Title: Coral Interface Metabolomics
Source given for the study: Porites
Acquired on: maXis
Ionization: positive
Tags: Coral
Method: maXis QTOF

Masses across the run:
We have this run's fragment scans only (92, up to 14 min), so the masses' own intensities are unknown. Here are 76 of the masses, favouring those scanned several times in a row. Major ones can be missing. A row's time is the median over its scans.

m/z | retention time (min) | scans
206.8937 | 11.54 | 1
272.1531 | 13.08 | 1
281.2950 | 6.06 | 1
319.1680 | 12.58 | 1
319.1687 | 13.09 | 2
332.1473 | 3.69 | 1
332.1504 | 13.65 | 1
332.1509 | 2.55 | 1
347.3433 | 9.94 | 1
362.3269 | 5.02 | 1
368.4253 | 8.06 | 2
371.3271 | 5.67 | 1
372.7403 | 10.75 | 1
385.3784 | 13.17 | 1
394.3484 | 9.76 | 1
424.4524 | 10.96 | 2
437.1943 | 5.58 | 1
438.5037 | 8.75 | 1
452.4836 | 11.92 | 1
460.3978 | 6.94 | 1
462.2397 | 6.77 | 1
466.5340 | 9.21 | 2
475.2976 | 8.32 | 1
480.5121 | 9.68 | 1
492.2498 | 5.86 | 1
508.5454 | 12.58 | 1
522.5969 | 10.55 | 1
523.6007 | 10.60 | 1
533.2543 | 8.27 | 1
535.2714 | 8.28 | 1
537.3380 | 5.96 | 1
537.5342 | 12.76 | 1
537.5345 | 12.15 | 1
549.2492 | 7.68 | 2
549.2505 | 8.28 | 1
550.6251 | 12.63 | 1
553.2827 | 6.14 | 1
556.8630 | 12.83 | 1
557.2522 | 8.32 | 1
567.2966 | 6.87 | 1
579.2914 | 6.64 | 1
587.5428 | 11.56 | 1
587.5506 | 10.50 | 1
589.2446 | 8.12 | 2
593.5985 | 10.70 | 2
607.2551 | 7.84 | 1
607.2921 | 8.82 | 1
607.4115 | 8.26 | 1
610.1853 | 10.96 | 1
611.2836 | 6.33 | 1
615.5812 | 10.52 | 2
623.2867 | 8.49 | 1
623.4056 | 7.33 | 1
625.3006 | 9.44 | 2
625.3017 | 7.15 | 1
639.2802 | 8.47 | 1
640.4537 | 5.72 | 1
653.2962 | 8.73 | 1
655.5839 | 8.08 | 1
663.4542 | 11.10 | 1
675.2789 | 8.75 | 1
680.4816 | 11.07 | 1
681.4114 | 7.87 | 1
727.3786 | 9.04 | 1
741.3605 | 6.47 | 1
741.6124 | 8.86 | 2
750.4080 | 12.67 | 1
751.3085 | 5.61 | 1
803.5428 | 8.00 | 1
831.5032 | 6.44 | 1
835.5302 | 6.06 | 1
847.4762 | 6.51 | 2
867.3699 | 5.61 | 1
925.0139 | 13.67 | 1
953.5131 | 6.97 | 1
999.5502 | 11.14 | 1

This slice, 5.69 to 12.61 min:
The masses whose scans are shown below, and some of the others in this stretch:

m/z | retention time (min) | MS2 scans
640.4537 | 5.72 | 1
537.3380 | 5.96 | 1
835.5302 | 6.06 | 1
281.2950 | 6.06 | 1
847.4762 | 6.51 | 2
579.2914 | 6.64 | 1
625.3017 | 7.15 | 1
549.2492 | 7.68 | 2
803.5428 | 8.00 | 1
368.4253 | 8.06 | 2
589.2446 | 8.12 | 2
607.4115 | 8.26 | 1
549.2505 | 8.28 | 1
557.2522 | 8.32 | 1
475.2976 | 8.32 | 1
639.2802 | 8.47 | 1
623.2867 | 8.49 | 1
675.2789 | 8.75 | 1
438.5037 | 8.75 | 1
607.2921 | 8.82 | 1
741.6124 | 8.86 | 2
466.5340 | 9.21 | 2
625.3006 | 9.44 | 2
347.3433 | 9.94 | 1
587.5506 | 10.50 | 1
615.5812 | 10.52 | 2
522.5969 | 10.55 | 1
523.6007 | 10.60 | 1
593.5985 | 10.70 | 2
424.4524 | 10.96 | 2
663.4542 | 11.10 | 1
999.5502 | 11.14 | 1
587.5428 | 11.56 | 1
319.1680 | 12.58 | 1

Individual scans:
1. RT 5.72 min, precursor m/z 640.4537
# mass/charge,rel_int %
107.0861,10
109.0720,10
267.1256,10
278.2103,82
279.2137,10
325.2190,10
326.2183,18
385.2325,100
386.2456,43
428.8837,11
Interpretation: Low-mass fragments fit 107.0861 C8H11+.

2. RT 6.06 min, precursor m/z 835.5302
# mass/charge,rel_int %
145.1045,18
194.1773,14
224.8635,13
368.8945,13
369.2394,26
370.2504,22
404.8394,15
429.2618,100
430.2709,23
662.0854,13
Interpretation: Ion formula probably C48H76NaO10+. This spectrum alone may not be enough to confirm it.

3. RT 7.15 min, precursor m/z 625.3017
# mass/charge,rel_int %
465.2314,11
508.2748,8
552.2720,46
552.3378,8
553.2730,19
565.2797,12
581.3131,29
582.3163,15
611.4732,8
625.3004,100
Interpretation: Neutral losses: CO2 to 581.3131, C2H4O2 to 565.2797.

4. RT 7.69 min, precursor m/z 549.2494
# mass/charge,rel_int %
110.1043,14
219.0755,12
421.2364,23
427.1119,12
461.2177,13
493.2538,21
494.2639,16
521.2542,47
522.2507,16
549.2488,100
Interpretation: Neutral losses: CO to 521.2542.

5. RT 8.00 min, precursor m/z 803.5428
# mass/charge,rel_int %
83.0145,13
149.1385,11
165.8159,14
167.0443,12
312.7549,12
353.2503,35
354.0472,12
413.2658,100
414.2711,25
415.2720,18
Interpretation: Ion formula probably C48H76NaO8+.

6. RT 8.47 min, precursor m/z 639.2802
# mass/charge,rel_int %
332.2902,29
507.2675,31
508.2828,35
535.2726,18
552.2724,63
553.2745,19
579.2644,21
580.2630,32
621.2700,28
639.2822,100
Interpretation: Ion formula probably C36H39N4O7+.

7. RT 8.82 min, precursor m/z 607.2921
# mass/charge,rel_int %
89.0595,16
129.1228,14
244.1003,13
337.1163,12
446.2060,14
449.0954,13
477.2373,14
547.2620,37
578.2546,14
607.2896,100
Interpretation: Ion formula probably C36H39N4O5+. This scan alone may not settle the call. Estimated probability 0.82.
Annotated peaks: 244.1003 = C17H12N2+•; 446.2060 = C26H28N3O4+; 477.2373 = C28H33N2O5+; 547.2620 = C35H35N2O4+ (loss of CH4N2O); 578.2546 = C34H34N4O5+•; 607.2896 = precursor

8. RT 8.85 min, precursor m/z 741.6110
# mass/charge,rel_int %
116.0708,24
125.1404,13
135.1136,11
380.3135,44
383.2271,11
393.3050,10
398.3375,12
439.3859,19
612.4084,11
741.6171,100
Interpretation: Low-mass fragments fit 116.0708 C5H10NO2+.

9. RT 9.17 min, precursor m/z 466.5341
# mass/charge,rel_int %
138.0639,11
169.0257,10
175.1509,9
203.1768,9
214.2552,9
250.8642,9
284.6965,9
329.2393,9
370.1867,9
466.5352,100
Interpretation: Ion formula probably C32H68N+. This scan alone may not settle the call.

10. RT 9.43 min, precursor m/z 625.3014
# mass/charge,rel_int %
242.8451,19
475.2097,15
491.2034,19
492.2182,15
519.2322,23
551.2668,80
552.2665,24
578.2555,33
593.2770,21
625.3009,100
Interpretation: Ion formula probably C36H41N4O6+. Estimated probability 0.58.
Ranked candidates for C36H40N4O6 [M+H]+: CCC1c2cc3[nH]c4c(c3C)C(=O)C(C(=O)OC)c4c3nc(cc4[nH]c(cc(n2)C1C)c(C(C)=O)c4C)C(C)C3CCC(=O)OC: 5%; COC(=O)CCC1=C(C)c2cc3cc(C)c(cc4[nH]c(cc5nc(cc1n2)C(C)=C5CCC(=O)OC)c(CCC(=O)OC)c4C)[nH]3: 5%; COC(=O)CCC1=C(C)c2cc3[nH]c(cc4[nH]c(cc5nc(cc1n2)C(CCC(=O)OC)=C5C)c(=C(C)O)c4C)c(=C(C)O)c3C: 4%; COC(=O)CCC1=C(C)c2cc3[nH]c(cc3C)cc3[nH]c(cc4nc(cc1n2)C(CCC(=O)OC)=C4C)c(CCC(=O)OC)c3C: 3%; not listed: 83%
Annotated peaks: 491.2034 = C27H29N3O6+•; 492.2182 = C32H30NO4+; 551.2668 = C33H35N4O4+ (loss of C3H6O2); 593.2770 = C35H37N4O5+ (loss of CH4O); 625.3009 = precursor

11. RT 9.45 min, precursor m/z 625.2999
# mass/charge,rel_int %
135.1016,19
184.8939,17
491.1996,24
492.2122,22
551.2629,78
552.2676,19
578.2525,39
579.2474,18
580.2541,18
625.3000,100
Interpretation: Low-mass fragments fit 135.1016 C6H15O3+.

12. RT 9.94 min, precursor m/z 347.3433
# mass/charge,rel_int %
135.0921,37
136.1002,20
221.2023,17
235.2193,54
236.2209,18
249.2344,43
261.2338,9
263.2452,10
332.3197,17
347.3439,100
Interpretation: Low-mass fragments fit 135.0921 C8H11N2+.

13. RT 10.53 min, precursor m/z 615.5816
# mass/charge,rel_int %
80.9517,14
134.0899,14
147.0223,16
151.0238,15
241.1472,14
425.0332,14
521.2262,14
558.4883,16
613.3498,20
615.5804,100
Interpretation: Ion formula probably C38H76N2NaO2+. This ion alone may not settle the call. Some main peaks are unassigned, so the spectrum may be mixed.

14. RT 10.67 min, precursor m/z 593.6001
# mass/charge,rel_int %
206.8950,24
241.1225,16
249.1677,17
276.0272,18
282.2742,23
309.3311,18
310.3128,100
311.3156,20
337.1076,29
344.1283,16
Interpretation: Ion formula probably C38H77N2O2+. This scan alone may not settle the call. Some main peaks are unassigned, so the spectrum may be mixed.

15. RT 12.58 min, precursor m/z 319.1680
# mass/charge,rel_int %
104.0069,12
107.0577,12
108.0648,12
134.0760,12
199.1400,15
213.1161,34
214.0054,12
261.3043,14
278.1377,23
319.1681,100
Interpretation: Low-mass fragments fit 108.0648 C3H10NO3+.

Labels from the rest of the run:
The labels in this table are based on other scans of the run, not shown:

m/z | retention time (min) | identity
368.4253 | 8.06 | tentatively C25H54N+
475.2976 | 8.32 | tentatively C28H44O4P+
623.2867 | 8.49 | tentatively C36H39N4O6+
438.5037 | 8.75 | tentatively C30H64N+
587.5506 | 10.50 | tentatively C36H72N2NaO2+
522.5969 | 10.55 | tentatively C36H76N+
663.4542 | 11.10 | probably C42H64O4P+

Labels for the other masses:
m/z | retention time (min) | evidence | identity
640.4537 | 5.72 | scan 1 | unknown
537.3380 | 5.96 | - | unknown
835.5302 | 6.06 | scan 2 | tentatively C48H76NaO10+
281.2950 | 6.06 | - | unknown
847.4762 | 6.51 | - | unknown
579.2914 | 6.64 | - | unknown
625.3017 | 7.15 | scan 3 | unknown
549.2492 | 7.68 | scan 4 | unknown
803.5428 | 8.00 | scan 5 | tentatively C48H76NaO8+
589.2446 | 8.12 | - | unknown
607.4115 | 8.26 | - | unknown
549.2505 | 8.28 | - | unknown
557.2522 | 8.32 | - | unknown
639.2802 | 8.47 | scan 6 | tentatively C36H39N4O7+
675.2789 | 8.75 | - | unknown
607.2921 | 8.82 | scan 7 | tentatively C36H39N4O5+
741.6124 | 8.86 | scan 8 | unknown
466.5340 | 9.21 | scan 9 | tentatively C32H68N+
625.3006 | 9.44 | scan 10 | tentatively C36H41N4O6+
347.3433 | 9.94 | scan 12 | unknown
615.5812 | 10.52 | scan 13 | tentatively C38H76N2NaO2+ (the spectrum may be mixed)
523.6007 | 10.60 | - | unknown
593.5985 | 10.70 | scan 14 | tentatively C38H77N2O2+ (the spectrum may be mixed)
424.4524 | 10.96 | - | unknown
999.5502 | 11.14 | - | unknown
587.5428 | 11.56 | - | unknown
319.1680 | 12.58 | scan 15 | unknown